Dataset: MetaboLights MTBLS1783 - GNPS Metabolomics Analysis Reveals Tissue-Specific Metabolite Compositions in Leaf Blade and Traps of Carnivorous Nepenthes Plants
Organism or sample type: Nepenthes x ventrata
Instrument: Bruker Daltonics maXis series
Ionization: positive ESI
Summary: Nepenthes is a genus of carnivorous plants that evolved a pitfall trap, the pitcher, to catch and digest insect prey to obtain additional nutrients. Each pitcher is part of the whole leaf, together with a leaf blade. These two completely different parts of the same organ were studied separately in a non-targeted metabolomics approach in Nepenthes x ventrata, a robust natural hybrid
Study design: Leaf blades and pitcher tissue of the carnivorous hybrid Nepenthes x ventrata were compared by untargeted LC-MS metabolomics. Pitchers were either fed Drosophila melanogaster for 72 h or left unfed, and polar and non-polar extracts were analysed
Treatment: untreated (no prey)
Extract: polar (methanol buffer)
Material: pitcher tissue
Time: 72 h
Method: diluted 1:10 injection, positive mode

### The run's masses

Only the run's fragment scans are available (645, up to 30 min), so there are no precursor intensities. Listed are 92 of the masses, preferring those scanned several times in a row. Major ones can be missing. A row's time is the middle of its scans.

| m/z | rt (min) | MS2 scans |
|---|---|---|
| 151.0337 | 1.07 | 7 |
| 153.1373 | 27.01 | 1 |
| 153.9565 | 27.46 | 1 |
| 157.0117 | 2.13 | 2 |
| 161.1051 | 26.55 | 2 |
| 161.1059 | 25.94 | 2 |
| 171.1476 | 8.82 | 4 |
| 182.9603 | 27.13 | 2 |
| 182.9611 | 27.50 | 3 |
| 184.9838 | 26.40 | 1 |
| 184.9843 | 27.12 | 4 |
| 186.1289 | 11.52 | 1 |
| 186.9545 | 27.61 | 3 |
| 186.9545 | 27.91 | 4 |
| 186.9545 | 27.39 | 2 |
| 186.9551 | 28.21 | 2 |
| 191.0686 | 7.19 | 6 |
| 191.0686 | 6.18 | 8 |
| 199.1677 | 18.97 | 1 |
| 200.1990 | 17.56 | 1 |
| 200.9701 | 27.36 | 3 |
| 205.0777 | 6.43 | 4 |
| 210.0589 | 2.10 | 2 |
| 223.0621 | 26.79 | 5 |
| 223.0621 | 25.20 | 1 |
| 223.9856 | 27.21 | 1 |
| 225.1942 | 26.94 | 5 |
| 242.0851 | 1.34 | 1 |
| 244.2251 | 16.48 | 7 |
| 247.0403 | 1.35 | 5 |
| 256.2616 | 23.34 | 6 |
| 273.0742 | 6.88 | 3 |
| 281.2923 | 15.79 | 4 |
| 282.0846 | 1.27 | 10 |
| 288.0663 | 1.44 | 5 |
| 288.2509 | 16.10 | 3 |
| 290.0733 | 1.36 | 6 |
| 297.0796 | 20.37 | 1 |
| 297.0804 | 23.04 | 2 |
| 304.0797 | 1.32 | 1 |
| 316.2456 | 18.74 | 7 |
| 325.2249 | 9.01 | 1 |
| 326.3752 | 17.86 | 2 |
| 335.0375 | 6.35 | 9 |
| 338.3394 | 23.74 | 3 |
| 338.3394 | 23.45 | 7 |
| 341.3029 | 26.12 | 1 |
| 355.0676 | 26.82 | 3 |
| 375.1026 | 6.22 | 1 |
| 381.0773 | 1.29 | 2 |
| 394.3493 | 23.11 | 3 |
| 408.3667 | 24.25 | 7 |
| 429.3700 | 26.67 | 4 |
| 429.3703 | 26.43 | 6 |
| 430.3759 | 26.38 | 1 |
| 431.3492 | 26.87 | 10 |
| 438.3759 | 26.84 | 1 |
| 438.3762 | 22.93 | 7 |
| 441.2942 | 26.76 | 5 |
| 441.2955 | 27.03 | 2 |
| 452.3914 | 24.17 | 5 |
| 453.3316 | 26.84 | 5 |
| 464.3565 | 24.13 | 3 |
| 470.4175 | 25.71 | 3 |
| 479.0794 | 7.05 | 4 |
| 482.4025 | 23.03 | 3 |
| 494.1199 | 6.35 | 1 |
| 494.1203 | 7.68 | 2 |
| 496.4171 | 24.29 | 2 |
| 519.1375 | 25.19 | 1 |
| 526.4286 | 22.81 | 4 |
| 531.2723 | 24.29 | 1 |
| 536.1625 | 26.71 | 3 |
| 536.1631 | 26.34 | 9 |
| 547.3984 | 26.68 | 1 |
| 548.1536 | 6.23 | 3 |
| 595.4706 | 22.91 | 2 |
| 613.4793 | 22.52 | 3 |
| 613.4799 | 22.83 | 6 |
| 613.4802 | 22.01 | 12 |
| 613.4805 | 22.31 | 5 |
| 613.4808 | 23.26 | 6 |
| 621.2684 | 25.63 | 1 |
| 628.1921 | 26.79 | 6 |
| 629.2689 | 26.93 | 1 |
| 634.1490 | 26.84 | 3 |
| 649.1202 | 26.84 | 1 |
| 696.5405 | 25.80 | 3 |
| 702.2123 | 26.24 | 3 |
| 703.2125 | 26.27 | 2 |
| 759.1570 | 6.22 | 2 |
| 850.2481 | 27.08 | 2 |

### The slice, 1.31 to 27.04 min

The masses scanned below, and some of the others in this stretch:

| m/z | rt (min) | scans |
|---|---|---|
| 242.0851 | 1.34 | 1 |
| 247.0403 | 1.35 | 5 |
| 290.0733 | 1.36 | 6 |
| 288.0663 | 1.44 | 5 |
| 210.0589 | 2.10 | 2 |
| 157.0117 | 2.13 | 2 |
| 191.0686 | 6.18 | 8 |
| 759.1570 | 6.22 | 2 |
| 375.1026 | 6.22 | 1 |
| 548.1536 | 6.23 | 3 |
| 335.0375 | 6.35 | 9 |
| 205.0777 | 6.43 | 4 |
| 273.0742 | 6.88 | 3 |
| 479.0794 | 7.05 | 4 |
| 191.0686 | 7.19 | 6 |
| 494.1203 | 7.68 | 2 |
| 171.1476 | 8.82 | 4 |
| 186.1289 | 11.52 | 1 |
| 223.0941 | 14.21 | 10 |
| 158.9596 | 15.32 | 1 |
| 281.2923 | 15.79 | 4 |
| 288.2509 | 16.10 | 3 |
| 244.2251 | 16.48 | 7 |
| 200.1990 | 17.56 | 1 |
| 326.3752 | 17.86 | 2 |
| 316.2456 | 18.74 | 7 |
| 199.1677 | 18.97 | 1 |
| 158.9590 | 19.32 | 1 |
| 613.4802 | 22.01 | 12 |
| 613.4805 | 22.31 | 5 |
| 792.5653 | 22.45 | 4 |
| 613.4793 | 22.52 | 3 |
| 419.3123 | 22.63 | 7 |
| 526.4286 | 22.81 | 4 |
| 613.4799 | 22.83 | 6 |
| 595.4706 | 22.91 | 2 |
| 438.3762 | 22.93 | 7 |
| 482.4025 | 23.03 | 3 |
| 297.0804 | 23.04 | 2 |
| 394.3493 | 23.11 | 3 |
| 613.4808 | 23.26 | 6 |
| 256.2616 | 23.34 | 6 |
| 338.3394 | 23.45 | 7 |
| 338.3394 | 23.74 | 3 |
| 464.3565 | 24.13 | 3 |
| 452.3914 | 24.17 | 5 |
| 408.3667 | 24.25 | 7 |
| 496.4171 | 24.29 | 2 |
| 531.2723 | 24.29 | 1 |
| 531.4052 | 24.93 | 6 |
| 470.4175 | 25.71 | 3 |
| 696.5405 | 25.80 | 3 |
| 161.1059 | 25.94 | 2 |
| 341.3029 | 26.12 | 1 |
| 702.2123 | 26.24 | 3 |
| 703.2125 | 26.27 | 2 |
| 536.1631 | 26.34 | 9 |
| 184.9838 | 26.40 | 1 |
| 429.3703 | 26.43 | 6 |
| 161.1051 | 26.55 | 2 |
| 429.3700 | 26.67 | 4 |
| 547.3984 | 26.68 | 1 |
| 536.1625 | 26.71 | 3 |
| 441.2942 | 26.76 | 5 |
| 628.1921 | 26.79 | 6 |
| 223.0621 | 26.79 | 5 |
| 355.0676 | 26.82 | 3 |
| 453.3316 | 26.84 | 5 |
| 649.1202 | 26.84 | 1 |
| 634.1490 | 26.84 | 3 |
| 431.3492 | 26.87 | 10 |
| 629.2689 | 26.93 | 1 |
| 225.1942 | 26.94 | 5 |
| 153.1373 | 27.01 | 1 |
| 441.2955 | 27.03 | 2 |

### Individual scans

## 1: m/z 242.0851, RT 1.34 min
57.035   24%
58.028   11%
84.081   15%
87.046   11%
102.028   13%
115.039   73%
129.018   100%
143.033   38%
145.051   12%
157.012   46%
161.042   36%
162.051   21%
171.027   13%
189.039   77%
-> Ion C7H16NO8+, likely [M+NH4]+ of C7H12O8; structure open. Confidence 0.96.
Peaks: 115.039: C5H7O3+; 129.018: C5H5O4+; 143.033: C6H7O4+; 157.012: C6H5O5+; 171.027: C7H7O5+; 189.039: C7H9O6+ (2 H2O + NH3 lost)

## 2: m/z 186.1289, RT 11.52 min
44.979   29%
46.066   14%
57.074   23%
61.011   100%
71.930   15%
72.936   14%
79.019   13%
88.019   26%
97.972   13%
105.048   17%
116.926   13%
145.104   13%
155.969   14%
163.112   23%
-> Ranked ion formulas (unconfirmed): C10H20NS+ 0.21.

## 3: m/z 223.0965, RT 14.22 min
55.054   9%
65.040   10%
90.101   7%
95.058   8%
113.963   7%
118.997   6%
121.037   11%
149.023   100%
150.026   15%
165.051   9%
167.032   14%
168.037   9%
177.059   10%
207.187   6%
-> Ion C12H15O4+, likely [M+H]+ of C12H14O4; structure open. Confidence 0.95. Class: Benzene and substituted derivatives.
Peaks: 55.054: C4H7+; 149.023: C8H5O3+ (C4H10O lost)
Ranked candidates for C12H14O4 [M+H]+: Diethyl phthalate, CCOC(=O)c1ccccc1C(=O)OCC 0.22; 2-butan-2-yloxycarbonylbenzoic acid, CCC(C)OC(=O)c1ccccc1C(=O)O 0.04; other 0.74

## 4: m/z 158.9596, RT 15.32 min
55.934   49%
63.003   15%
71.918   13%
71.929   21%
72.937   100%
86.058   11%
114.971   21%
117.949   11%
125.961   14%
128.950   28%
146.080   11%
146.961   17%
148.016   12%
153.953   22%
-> Likely inorganic or metal-containing ion. Confidence 0.80.

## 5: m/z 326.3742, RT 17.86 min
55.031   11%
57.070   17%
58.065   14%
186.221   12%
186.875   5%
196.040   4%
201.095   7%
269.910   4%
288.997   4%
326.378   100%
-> [M]+ of C22H48N; a weak lead is Didecyl-dimethylammonium, CCCCCCCCCC[N+](C)(C)CCCCCCCCCC or something close to it. Confidence 0.50. Class: Organonitrogen compounds. A better scan would help confirm this.
Peaks: 57.070: C4H9+; 58.065: C3H8N+; 186.221: C12H28N+; 326.378: C22H48N+ precursor

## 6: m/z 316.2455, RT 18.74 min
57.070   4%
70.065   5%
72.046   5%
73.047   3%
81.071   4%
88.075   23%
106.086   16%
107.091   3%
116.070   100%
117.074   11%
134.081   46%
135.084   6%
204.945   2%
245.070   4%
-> Ion formula C17H34NO4+; adduct and structure open. Confidence 1.00. Class: Fatty Acyls.
Peaks: 57.070: C4H9+; 70.065: C4H8N+; 88.075: C4H10NO+; 106.086: C4H12NO2+; 116.070: C5H10NO2+; 134.081: C5H12NO3+

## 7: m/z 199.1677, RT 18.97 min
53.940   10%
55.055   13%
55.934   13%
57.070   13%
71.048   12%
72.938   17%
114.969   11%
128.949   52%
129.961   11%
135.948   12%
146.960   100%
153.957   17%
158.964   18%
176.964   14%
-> Best ion formula, uncertain: C12H23O2+. A better scan would help confirm this. Much of the strong signal is not assigned to this ion.

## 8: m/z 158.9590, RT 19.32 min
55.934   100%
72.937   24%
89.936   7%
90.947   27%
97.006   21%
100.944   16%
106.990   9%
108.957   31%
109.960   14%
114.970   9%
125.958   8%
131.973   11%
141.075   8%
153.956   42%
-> Likely inorganic or metal-containing ion. Confidence 0.80.

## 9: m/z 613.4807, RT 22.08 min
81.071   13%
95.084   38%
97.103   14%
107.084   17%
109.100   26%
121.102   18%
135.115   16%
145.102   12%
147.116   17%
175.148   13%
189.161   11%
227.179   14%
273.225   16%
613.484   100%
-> Ion formula C39H65O5+; adduct and structure open. A better scan would help confirm this.

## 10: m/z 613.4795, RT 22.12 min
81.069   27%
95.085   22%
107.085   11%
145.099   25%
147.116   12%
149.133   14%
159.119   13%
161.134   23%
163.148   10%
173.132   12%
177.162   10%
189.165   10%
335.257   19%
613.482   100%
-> Ion C39H65O5+, likely [M+H]+ of C39H64O5; structure open. Confidence 0.90.
Peaks: 81.069: C6H9+; 95.085: C7H11+; 107.085: C8H11+; 147.116: C11H15+; 149.133: C11H17+; 163.148: C12H19+; 173.132: C13H17+; 335.257: C21H35O3+; 613.482: C39H65O5+ precursor

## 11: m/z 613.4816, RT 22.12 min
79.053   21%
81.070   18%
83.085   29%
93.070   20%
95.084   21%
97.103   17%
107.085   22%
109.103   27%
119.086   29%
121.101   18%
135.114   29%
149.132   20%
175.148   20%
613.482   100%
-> Ion formula C39H65O5+; adduct and structure open. Confidence 0.92. Class: Glycerolipids.
Peaks: 79.053: C6H7+; 81.070: C6H9+; 83.085: C6H11+; 93.070: C7H9+; 95.084: C7H11+; 107.085: C8H11+; 119.086: C9H11+; 121.101: C9H13+; 149.132: C11H17+; 175.148: C13H19+; 613.482: C39H65O5+ precursor

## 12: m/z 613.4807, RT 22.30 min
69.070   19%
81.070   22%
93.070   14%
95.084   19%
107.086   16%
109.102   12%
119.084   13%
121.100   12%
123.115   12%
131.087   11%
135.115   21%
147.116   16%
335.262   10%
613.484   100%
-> Ion C39H65O5+, likely [M+H]+ of C39H64O5; structure open. Confidence 0.83. Class: Glycerolipids.
Peaks: 69.070: C5H9+; 81.070: C6H9+; 93.070: C7H9+; 95.084: C7H11+; 107.086: C8H11+; 109.102: C8H13+; 119.084: C9H11+; 121.100: C9H13+; 123.115: C9H15+; 147.116: C11H15+; 613.484: C39H65O5+ precursor

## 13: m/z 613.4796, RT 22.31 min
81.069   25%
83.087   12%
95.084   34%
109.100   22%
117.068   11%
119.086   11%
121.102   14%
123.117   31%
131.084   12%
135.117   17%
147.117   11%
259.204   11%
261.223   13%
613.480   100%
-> Best ion formula, uncertain: C39H65O5+.
Peaks: 81.069: C6H9+; 95.084: C7H11+; 109.100: C8H13+; 117.068: C9H9+; 119.086: C9H11+; 121.102: C9H13+; 123.117: C9H15+; 135.117: C10H15+; 147.117: C11H15+; 259.204: C18H27O+; 613.480: C39H65O5+ precursor

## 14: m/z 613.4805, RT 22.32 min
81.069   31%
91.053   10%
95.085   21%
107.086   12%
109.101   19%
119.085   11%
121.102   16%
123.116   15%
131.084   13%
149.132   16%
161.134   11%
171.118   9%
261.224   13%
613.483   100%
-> Ion C39H65O5+, likely [M+H]+ of C39H64O5; structure open. Confidence 0.88. Class: Glycerolipids.
Peaks: 81.069: C6H9+; 91.053: C7H7+; 95.085: C7H11+; 107.086: C8H11+; 109.101: C8H13+; 119.085: C9H11+; 121.102: C9H13+; 123.116: C9H15+; 131.084: C10H11+; 149.132: C11H17+; 613.483: C39H65O5+ precursor

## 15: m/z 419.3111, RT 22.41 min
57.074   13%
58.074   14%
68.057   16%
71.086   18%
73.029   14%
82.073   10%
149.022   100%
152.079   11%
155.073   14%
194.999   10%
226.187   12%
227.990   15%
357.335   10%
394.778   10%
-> Ion C26H43O4+, likely [M+H]+ of C26H42O4; structure open. Confidence 0.88. Class: Benzene and substituted derivatives. A better scan would help confirm this.
Peaks: 71.086: C5H11+; 73.029: C3H5O2+; 149.022: C8H5O3+
Ranked candidates for C26H42O4 [M+H]+: Octyl decyl phthalate, CCCCCCCCCCOC(=O)c1ccccc1C(=O)OCCCCCCCC 0.05; Dinonyl phthalate, CCCCCCCCCOC(=O)c1ccccc1C(=O)OCCCCCCCCC 0.03; 1-O-dodecyl 2-O-(4-methylpentyl) benzene-1,2-dicarboxylate, CCCCCCCCCCCCOC(=O)c1ccccc1C(=O)OCCCC(C)C 0.03; other 0.89

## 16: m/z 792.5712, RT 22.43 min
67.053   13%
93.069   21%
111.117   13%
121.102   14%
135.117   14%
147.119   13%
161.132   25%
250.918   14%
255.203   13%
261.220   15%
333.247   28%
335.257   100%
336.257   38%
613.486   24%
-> Low-mass fragments fit 161.132 C12H17+, 135.117 C10H15+, 111.117 C8H15+.

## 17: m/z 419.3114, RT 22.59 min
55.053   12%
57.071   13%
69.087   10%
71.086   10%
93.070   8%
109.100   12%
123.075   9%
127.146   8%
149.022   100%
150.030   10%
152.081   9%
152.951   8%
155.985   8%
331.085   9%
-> Best ion formula, uncertain: C26H43O4+. A better scan would help confirm this. Much of the strong signal is not assigned to this ion.

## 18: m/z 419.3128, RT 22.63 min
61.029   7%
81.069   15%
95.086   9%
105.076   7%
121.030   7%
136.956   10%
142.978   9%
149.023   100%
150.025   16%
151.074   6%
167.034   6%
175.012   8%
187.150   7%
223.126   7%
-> Ion C26H43O4+, likely [M+H]+ of C26H42O4; structure open. Confidence 0.79. Class: Benzene and substituted derivatives.
Peaks: 61.029: C2H5O2+; 81.069: C6H9+; 95.086: C7H11+; 149.023: C8H5O3+; 151.074: C9H11O2+; 167.034: C8H7O4+

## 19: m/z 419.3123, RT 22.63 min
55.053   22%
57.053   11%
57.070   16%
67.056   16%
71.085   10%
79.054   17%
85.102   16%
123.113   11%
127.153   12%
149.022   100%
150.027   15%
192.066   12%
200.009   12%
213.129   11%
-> Best ion formula, uncertain: C26H43O4+. Confidence 0.66. Class: Benzene and substituted derivatives.
Peaks: 55.053: C4H7+; 57.070: C4H9+; 71.085: C5H11+; 79.054: C6H7+; 85.102: C6H13+; 149.022: C8H5O3+

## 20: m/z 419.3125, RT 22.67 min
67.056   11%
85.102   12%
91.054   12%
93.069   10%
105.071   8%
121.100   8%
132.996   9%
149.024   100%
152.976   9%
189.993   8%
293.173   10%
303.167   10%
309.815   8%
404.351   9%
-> Ion C26H43O4+, likely [M+H]+ of C26H42O4; structure open. Confidence 0.79. Class: Benzene and substituted derivatives.
Peaks: 85.102: C6H13+; 91.054: C7H7+; 93.069: C7H9+; 121.100: C9H13+; 149.024: C8H5O3+; 293.173: C17H25O4+

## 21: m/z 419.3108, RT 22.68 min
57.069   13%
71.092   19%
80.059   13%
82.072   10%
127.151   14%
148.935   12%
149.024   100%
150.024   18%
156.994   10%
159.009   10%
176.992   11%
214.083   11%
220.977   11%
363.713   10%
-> Ion formula C26H43O4+; adduct and structure open. A better scan would help confirm this. Much of the strong signal is not assigned to this ion.

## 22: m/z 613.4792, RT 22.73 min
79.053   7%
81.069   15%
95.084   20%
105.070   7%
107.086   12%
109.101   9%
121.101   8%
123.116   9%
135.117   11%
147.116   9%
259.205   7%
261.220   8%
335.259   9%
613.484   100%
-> Ion formula C39H65O5+; adduct and structure open. Confidence 1.00. Class: Glycerolipids.
Peaks: 79.053: C6H7+; 81.069: C6H9+; 95.084: C7H11+; 105.070: C8H9+; 107.086: C8H11+; 109.101: C8H13+; 121.101: C9H13+; 123.116: C9H15+; 135.117: C10H15+; 147.116: C11H15+; 259.205: C18H27O+; 261.220: C18H29O+; 335.259: C21H35O3+; 613.484: C39H65O5+ precursor

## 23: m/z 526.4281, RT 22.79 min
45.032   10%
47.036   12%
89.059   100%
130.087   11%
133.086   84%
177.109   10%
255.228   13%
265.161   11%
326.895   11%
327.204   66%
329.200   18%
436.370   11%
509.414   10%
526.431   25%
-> Ion C27H60NO8+, likely [M+NH4]+ of C27H56O8; structure open. Confidence 0.90. Class: Organooxygen compounds. A better scan would help confirm this.
Peaks: 45.032: C2H5O+; 526.431: C27H60NO8+ precursor

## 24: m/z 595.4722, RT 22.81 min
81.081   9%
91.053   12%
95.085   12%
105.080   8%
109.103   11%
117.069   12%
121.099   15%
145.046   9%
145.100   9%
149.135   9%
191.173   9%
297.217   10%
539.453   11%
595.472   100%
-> Best ion formula, uncertain: C39H63O4+. A better scan would help confirm this.

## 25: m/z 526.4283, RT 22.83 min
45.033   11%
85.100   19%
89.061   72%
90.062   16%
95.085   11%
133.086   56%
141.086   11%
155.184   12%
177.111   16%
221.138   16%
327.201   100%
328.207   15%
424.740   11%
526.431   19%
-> Ion C27H60NO8+, likely [M+NH4]+ of C27H56O8; structure open. Confidence 0.92. Class: Organooxygen compounds.
Peaks: 45.033: C2H5O+; 85.100: C6H13+; 95.085: C7H11+; 327.201: C14H31O8+; 526.431: C27H60NO8+ precursor
Ranked candidates for C27H56O8 [M+NH4]+: CCCCCCCCCCCC(C)OCCOCCOCCOCCOCCOCCOCCO (in silico) 0.07; CCCCCCCCCCCCCOCCOCCOCCOCCOCCOCCOCCO 0.07; other 0.86

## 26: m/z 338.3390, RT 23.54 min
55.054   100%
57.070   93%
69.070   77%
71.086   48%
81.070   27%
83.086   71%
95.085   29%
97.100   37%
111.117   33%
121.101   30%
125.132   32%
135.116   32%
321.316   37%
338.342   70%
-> Ion formula C22H44NO+; adduct and structure open. Confidence 1.00.
Peaks: 55.054: C4H7+; 57.070: C4H9+; 69.070: C5H9+; 71.086: C5H11+; 81.070: C6H9+; 83.086: C6H11+; 95.085: C7H11+; 97.100: C7H13+; 111.117: C8H15+; 121.101: C9H13+; 125.132: C9H17+; 135.116: C10H15+; 321.316: C22H41O+ (NH3 lost); 338.342: C22H44NO+ precursor

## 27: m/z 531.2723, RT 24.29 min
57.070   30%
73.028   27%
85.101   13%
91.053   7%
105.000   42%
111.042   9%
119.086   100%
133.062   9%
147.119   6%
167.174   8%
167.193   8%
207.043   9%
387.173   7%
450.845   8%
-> Low-mass fragments fit 119.086 C9H11+, 85.101 C6H13+, 73.028 C3H5O2+, 57.070 C4H9+.

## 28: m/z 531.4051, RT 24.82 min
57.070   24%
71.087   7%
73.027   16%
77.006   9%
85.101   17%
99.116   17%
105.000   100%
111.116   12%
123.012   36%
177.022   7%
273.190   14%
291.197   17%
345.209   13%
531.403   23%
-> Level 3: C30H58O5S | [M+H]+ | CCCCCCCCCCCCOC(=O)CCSCCC(=O)OCCCCCCC(O)CCCCC or isomer Chain isomers are possible. (Carboxylic acids and derivatives).
Peaks: 73.027: C3H5O2+; 77.006: C2H5OS+; 85.101: C6H13+; 99.116: C7H15+; 105.000: C3H5O2S+; 111.116: C8H15+; 123.012: C3H7O3S+; 177.022: C6H9O4S+; 291.197: C15H31O3S+; 345.209: C18H33O4S+; 531.403: C30H59O5S+ precursor

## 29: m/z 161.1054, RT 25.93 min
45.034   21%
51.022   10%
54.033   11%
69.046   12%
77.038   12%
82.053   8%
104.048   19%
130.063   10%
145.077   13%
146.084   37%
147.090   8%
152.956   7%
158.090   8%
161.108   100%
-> Ion C10H13N2+, likely [M+H]+ of C10H12N2; structure open. A better scan would help confirm this. Confidence 0.71.
Peaks: 51.022: C4H3+; 54.033: C3H4N+; 69.046: C3H5N2+ (C7H8 lost); 77.038: C6H5+ (C4H8N2 lost); 104.048: C7H6N+ (C3H7N lost); 145.077: C9H9N2+ (CH4 lost); 146.084: C9H10N2+•; 161.108: C10H13N2+ precursor
Ranked candidates for C10H12N2 [M+H]+: 2,5,6-Trimethylbenzimidazole, Cc1nc2cc(C)c(C)cc2[nH]1 0.18; other 0.82

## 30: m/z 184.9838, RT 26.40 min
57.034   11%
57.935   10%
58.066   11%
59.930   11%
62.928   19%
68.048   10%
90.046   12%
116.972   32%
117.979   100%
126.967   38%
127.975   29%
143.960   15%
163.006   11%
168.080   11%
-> Likely inorganic or metal-containing ion. A better scan would help confirm this. Confidence 0.73.

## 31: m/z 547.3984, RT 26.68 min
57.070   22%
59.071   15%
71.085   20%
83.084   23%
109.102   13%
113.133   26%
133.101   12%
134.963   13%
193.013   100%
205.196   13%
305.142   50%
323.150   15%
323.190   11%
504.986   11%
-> Ion formula C33H55O6+; adduct and structure open. Confidence 0.99. Class: Benzene and substituted derivatives.
Peaks: 57.070: C4H9+; 71.085: C5H11+; 109.102: C8H13+; 113.133: C8H17+; 133.101: C10H13+; 193.013: C9H5O5+; 205.196: C15H25+; 323.150: C17H23O6+
Ranked candidates for C33H54O6 [M+H]+: Tris(2-ethylhexyl)trimellitate, CCCCC(CC)COC(=O)c1ccc(C(=O)OCC(CC)CCCC)c(C(=O)OCC(CC)CCCC)c1 0.21; trioctyl benzene-1,2,4-tricarboxylate, CCCCCCCCOC(=O)c1ccc(C(=O)OCCCCCCCC)c(C(=O)OCCCCCCCC)c1 0.20; tris(2-methylheptyl) benzene-1,2,4-tricarboxylate, CCCCCC(C)COC(=O)c1ccc(C(=O)OCC(C)CCCCC)c(C(=O)OCC(C)CCCCC)c1 0.09; tris(6-methylheptyl) benzene-1,2,4-tricarboxylate, CC(C)CCCCCOC(=O)c1ccc(C(=O)OCCCCCC(C)C)c(C(=O)OCCCCCC(C)C)c1 0.04; other 0.46

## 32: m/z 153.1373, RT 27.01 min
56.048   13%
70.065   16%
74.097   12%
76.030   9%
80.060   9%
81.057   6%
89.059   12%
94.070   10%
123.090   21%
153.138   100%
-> Best ion formula, uncertain: C9H17N2+. Confidence 0.83.
Peaks: 70.065: C4H8N+ (C5H9N lost); 74.097: C4H12N+ (C5H5N lost); 76.030: C6H4+•; 123.090: C7H11N2+ (C2H6 lost); 153.138: C9H17N2+ precursor

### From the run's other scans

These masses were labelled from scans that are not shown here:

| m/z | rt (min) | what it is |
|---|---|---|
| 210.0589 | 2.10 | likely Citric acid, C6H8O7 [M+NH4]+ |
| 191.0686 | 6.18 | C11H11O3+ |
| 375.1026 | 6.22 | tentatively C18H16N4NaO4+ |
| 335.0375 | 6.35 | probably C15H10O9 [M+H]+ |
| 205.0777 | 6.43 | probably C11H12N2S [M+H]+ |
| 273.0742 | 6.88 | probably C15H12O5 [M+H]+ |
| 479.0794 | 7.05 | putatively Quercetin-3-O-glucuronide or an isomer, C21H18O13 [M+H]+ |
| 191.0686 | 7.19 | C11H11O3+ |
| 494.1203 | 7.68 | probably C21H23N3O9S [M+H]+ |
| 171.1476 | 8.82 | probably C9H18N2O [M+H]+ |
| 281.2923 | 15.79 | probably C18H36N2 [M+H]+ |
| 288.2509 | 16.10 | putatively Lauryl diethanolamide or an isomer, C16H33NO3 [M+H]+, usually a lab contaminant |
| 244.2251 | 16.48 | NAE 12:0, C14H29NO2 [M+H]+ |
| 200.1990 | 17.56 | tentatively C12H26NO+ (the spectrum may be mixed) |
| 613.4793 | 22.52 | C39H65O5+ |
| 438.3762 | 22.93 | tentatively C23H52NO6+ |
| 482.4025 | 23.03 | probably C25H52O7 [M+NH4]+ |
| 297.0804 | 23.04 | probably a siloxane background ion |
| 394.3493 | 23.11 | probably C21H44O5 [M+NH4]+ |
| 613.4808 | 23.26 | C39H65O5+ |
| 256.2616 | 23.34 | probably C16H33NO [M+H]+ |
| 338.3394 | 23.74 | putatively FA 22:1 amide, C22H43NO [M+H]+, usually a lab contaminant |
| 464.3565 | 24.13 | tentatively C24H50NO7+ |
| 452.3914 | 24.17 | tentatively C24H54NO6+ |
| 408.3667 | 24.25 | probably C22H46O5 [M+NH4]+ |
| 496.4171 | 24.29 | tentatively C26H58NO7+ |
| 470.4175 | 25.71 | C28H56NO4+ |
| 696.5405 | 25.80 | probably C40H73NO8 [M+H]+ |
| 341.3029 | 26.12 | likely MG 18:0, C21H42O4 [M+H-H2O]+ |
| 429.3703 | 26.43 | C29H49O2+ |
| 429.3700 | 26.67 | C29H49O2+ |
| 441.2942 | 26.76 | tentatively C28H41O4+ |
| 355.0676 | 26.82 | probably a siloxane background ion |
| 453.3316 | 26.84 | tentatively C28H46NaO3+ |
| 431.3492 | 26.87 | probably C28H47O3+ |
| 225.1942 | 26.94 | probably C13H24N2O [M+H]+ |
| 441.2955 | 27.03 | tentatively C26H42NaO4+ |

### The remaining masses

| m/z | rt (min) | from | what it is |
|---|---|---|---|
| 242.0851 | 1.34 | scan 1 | probably C7H12O8 [M+NH4]+ |
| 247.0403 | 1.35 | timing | probably [M+Na]+ of the molecule that gives 242.0851 (C7H12O8) |
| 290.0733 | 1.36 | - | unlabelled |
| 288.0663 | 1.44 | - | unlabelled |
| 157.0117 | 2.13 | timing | probably [M+H-2H2O]+ of the molecule that gives 210.0589 (likely Citric acid) |
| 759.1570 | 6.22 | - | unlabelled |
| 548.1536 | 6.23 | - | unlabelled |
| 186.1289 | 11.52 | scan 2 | unlabelled |
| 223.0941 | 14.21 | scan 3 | probably C12H14O4 [M+H]+ |
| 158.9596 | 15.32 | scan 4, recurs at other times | probably an inorganic or metal-containing ion (perhaps background, or a peak's tail) |
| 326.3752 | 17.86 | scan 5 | tentatively Didecyl-dimethylammonium or an isomer, C22H48N [M]+, usually a lab contaminant |
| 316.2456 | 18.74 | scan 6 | C17H34NO4+ |
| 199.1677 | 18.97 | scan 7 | tentatively C12H23O2+ (the spectrum may be mixed) |
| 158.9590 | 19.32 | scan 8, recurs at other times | probably an inorganic or metal-containing ion (perhaps background, or a peak's tail) |
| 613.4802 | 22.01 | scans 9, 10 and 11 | probably C39H64O5 [M+H]+ |
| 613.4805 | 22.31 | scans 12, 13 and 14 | probably C39H64O5 [M+H]+ |
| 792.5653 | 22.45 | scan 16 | unlabelled |
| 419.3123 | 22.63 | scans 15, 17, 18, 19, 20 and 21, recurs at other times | probably C26H42O4 [M+H]+ (perhaps background, or a peak's tail) |
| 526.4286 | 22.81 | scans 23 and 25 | probably C27H56O8 [M+NH4]+ |
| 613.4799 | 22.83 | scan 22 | C39H65O5+ |
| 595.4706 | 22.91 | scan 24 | tentatively C39H63O4+ |
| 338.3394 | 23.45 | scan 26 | C22H44NO+ |
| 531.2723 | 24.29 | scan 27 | unlabelled |
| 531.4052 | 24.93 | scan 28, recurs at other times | tentatively CCCCCCCCCCCCOC(=O)CCSCCC(=O)OCCCCCCC(O)CCCCC or an isomer, C30H58O5S [M+H]+, usually a lab contaminant (perhaps background, or a peak's tail) |
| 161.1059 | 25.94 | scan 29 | probably C10H12N2 [M+H]+ |
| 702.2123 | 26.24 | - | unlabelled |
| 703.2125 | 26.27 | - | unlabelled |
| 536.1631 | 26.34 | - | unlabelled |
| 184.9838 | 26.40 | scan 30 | probably an inorganic or metal-containing ion |
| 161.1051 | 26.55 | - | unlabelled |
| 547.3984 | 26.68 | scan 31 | C33H55O6+ |
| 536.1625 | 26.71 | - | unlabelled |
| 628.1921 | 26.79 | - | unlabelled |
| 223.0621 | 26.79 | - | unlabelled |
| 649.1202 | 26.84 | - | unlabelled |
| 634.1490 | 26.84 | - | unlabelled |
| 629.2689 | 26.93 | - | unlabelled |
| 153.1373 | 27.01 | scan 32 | tentatively C9H17N2+ |

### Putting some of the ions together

- At 1.34 min, 2 masses probably come from one molecule, C7H12O8: 242.0851 [M+NH4]+ and 247.0403 [M+Na]+.
- At 2.10 min, 2 masses probably come from one molecule, likely Citric acid (C6H8O7): 210.0589 [M+NH4]+ and 157.0117 [M+H-2H2O]+.